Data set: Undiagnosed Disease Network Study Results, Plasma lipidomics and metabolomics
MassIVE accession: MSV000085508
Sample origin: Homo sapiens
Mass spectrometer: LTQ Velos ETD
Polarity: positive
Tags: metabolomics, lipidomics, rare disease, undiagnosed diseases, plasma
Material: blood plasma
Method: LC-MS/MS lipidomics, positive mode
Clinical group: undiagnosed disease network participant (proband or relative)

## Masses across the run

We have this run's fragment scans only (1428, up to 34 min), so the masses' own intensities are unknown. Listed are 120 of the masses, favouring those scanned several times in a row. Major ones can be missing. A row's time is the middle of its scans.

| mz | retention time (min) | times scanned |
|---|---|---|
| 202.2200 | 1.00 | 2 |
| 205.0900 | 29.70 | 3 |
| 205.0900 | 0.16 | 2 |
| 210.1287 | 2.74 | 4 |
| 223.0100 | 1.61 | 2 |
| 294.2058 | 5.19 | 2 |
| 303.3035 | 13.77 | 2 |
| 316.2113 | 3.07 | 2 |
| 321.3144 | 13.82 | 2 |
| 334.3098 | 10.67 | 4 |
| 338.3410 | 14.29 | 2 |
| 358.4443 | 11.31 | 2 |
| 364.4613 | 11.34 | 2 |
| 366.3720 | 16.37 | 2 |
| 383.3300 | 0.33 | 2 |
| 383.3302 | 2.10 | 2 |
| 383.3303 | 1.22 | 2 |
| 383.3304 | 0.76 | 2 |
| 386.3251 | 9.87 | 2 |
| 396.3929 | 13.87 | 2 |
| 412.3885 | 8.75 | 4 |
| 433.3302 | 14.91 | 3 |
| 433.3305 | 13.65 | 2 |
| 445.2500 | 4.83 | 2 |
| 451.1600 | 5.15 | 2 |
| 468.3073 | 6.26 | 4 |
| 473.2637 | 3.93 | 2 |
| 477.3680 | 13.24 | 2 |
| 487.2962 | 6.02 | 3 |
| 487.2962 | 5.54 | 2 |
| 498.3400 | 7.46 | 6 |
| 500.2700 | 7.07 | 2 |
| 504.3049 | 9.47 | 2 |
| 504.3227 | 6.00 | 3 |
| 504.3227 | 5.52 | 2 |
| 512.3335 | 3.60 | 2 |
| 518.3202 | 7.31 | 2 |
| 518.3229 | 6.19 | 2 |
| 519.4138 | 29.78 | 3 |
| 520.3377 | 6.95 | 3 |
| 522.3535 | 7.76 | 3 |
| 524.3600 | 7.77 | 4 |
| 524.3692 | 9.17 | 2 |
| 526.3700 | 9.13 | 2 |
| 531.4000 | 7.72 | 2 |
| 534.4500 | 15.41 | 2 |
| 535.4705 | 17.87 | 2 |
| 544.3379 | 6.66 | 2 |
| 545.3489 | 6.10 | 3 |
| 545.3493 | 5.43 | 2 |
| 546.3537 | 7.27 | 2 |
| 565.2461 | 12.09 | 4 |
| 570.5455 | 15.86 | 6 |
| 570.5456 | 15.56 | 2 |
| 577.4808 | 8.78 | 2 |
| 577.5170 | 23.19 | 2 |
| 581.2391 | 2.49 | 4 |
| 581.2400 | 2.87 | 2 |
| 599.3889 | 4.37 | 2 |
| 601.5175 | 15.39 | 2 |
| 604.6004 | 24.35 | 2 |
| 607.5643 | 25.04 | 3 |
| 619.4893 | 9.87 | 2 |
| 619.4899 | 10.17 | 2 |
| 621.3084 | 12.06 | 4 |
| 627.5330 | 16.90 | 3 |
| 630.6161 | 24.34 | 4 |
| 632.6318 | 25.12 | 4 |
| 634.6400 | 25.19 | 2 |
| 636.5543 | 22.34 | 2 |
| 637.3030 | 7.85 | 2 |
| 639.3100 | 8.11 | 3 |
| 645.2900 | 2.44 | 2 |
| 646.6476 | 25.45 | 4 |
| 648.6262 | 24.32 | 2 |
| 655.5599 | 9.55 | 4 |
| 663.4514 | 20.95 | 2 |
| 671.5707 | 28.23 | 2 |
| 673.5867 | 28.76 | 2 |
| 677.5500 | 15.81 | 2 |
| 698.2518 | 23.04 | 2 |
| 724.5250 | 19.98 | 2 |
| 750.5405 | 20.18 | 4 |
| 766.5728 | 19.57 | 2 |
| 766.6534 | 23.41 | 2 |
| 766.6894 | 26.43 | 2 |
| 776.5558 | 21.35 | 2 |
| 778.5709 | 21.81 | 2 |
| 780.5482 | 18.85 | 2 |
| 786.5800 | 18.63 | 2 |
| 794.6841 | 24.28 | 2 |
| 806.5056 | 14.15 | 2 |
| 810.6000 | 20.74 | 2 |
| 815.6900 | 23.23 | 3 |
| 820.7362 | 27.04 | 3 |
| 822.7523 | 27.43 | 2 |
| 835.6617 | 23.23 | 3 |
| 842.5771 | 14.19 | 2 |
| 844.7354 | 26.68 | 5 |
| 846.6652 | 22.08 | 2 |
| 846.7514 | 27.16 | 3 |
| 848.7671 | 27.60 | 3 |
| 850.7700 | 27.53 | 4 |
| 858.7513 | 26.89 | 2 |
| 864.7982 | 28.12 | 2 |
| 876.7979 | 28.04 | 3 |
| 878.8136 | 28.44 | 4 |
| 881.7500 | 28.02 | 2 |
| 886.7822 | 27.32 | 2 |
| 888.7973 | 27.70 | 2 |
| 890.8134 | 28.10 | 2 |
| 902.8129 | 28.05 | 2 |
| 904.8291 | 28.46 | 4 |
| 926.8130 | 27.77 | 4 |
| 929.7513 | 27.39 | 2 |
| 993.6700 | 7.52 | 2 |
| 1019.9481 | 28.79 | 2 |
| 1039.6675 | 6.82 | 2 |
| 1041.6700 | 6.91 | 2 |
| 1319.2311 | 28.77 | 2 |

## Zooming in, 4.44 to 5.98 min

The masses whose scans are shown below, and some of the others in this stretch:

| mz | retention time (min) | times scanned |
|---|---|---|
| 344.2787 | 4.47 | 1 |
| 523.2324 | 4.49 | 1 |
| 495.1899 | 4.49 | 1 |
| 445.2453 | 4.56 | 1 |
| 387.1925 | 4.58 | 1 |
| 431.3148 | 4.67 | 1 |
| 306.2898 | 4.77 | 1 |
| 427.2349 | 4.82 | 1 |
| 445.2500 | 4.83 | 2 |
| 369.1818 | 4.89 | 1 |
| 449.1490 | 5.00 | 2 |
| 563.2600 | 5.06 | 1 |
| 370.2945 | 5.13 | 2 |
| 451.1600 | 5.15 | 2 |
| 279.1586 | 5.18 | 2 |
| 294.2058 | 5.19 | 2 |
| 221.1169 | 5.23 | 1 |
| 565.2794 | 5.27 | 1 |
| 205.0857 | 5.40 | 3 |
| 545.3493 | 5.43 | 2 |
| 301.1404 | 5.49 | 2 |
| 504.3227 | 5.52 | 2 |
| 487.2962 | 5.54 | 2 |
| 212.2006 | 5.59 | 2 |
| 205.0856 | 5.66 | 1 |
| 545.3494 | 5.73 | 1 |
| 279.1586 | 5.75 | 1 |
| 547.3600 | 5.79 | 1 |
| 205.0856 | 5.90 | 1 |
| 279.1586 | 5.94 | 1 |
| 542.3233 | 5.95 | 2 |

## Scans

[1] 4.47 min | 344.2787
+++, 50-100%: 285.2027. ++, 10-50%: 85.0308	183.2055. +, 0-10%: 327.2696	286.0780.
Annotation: Ion formula C19H38NO4+; adduct and structure open. Much of the strong signal is not assigned to this ion.

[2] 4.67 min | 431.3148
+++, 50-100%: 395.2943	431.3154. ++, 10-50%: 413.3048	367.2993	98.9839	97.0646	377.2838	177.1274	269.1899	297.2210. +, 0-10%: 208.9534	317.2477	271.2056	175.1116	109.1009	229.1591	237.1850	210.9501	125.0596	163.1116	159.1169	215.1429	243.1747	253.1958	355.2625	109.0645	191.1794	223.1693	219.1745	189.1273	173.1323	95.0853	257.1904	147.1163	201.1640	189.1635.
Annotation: The precursor loses H2O (water) to 413.3048, H4O2 (two waters) to 395.2943. [M+H]+ of C27H42O4; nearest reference CC(CCCC(C)C1CCC2C3C(O)CC4=CC(=O)CCC4(C)C3CCC12C)C(=O)O, or a close isomer. Belongs to Lipids and lipid-like molecules > Steroids and steroid derivatives.

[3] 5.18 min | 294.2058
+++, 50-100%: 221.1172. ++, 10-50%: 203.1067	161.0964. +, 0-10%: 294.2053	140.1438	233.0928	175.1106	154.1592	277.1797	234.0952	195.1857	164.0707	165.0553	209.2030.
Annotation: Fragment formulas: 221.1172 C13H17O3+, 161.0964 C11H13O+. C17H28NO3+; most likely C17H24O3 as [M+NH4]+. No structure assigned. (p = 0.80) Class: Benzene and substituted derivatives.

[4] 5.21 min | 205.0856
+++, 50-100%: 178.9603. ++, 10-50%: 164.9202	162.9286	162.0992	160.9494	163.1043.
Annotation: Reads as inorganic or metal-containing ion. (p = 0.80)

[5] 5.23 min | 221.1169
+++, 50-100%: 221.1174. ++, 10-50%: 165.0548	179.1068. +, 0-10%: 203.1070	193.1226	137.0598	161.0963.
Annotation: Ion formula C13H17O3+; adduct and structure open. (p = 1.00)

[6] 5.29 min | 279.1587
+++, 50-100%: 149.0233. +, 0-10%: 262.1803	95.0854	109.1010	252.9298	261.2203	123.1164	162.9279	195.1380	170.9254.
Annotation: Fragments: 149.0233 C8H5O3+, 95.0854 C7H11+. [M+H]+ of C16H22O4; a weak lead is Dibutyl phthalate, CCCCOC(=O)c1ccccc1C(=O)OCCCC or something close to it. (p = 0.51) Class: Benzene and substituted derivatives.

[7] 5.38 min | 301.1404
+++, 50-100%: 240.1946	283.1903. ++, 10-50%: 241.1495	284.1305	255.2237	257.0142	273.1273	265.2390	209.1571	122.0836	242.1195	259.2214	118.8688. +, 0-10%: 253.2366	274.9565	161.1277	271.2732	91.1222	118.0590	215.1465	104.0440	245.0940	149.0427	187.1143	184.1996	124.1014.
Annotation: Ion formula C16H22NaO4+; adduct and structure open. Another ion of the same compound would help confirm this. Much of the strong signal is not assigned to this ion.

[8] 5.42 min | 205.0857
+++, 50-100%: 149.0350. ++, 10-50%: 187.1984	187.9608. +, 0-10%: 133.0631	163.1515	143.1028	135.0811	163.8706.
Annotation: Ion formula probably C12H13O3+. A better scan would help confirm this. Much of the strong signal is not assigned to this ion.

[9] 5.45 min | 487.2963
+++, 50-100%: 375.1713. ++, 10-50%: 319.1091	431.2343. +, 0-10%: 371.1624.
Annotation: Assigned ions: 431.2343 C25H36O4P+, 375.1713 C21H28O4P+, 319.1091 C17H20O4P+. [M+H]+ of C29H43O4P; best candidate, uncertain: CC(C)(C)c1cc2c(c(C(C)(C)C)c1)OP(=O)(O)Oc1c(cc(C(C)(C)C)cc1C(C)(C)C)C2. (p = 0.52). Class: Organic phosphoric acids and derivatives.
Structure candidates for C29H43O4P [M+H]+, most likely first:
- CC(C)(C)c1cc2c(c(C(C)(C)C)c1)OP(=O)(O)Oc1c(cc(C(C)(C)C)cc1C(C)(C)C)C2: 0.52
- other: 0.48

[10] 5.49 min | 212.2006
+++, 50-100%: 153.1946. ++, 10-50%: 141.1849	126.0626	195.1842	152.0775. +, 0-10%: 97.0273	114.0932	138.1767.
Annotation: Ion formula probably C13H26NO+. Much of the strong signal is not assigned to this ion.

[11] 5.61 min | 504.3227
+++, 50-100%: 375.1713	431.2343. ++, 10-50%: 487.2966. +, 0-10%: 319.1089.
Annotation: Elutes with scan 9, and together they fit one molecule, C29H43O4P, as [M+H]+ there and [M+NH4]+ here. That would make the ion C29H47NO4P+.
Structure candidates for C29H43O4P [M+NH4]+, most likely first:
- CC(C)(C)c1cc2c(c(C(C)(C)C)c1)OP(=O)(O)Oc1c(cc(C(C)(C)C)cc1C(C)(C)C)C2: 0.47
- other: 0.53

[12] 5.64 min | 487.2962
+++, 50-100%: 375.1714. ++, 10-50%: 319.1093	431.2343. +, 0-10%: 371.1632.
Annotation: Peaks explained: 431.2343 C25H36O4P+, 375.1714 C21H28O4P+, 319.1093 C17H20O4P+. [M+H]+ of C29H43O4P; best candidate, uncertain: CC(C)(C)c1cc2c(c(C(C)(C)C)c1)OP(=O)(O)Oc1c(cc(C(C)(C)C)cc1C(C)(C)C)C2. (p = 0.52). Class: Organic phosphoric acids and derivatives.
Structure candidates for C29H43O4P [M+H]+, most likely first:
- CC(C)(C)c1cc2c(c(C(C)(C)C)c1)OP(=O)(O)Oc1c(cc(C(C)(C)C)cc1C(C)(C)C)C2: 0.52
- other: 0.48

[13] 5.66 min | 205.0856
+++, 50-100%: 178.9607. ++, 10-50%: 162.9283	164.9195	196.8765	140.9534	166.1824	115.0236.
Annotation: Reads as inorganic or metal-containing ion. A better scan would help confirm this. (p = 0.78)

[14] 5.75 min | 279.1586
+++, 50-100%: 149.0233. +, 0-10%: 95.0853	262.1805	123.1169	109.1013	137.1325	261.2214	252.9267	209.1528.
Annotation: Assigned product ions: 149.0233 C8H5O3+, 123.1169 C9H15+, 95.0853 C7H11+. [M+H]+ of C16H22O4; a weak lead is Dibutyl phthalate, CCCCOC(=O)c1ccccc1C(=O)OCCCC or something close to it. (p = 0.51) Class: Benzene and substituted derivatives.

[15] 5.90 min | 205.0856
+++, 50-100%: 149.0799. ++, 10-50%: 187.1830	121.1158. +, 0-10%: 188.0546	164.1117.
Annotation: Ion formula probably C12H13O3+. A better scan would help confirm this. Much of the strong signal is not assigned to this ion.

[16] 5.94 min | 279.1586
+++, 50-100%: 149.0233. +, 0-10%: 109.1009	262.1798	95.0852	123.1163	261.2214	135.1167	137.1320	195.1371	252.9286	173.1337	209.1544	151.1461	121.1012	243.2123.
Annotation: Fragments: 149.0233 C8H5O3+, 109.1009 C8H13+, 95.0852 C7H11+. C16H23O4+; most likely C16H22O4 as [M+H]+. No structure assigned. (p = 0.96) Class: Benzene and substituted derivatives.

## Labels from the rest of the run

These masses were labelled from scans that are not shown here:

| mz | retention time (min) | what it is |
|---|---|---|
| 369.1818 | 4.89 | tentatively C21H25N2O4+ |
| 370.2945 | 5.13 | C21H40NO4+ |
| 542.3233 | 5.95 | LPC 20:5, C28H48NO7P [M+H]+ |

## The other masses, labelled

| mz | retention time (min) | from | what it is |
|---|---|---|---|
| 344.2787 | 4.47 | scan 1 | probably C19H38NO4+ (the spectrum may be mixed) |
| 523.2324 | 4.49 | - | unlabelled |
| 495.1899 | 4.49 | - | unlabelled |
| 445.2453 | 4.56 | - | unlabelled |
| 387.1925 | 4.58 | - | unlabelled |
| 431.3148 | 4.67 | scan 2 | tentatively CC(CCCC(C)C1CCC2C3C(O)CC4=CC(=O)CCC4(C)C3CCC12C)C(=O)O or an isomer, C27H42O4 [M+H]+ |
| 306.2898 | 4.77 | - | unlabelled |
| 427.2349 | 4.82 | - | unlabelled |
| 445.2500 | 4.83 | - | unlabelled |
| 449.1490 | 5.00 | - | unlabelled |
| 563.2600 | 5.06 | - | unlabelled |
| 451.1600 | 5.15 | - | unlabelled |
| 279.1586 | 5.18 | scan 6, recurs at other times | tentatively Dibutyl phthalate or an isomer, C16H22O4 [M+H]+, usually a lab contaminant (perhaps background, or a peak's tail) |
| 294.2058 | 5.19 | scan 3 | probably C17H24O3 [M+NH4]+ |
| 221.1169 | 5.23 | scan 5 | C13H17O3+ |
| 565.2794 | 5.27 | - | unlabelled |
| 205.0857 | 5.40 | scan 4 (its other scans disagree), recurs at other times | probably an inorganic or metal-containing ion (perhaps background, or a peak's tail) |
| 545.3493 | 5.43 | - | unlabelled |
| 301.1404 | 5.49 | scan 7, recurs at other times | probably C16H22NaO4+ (the spectrum may be mixed) (perhaps background, or a peak's tail) |
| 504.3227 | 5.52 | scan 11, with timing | probably [M+NH4]+ of the molecule that gives 487.2962 (C29H43O4P), usually a lab contaminant |
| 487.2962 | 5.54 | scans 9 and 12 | tentatively CC(C)(C)c1cc2c(c(C(C)(C)C)c1)OP(=O)(O)Oc1c(cc(C(C)(C)C)cc1C(C)(C)C)C2, C29H43O4P [M+H]+, usually a lab contaminant |
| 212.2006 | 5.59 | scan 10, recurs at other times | tentatively C13H26NO+ (the spectrum may be mixed) (perhaps background, or a peak's tail) |
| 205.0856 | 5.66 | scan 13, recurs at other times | probably an inorganic or metal-containing ion (perhaps background, or a peak's tail) |
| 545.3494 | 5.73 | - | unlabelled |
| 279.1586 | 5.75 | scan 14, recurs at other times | tentatively Dibutyl phthalate or an isomer, C16H22O4 [M+H]+, usually a lab contaminant (perhaps background, or a peak's tail) |
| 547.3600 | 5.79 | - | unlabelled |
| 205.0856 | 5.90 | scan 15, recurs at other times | tentatively C12H13O3+ (the spectrum may be mixed) (perhaps background, or a peak's tail) |
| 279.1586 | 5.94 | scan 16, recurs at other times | probably C16H22O4 [M+H]+ (perhaps background, or a peak's tail) |

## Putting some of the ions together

- At 5.54 min, 2 masses probably come from one molecule, tentatively CC(C)(C)c1cc2c(c(C(C)(C)C)c1)OP(=O)(O)Oc1c(cc(C(C)(C)C)cc1C(C)(C)C)C2 (C29H43O4P), usually a lab contaminant: 487.2962 [M+H]+ and 504.3227 [M+NH4]+.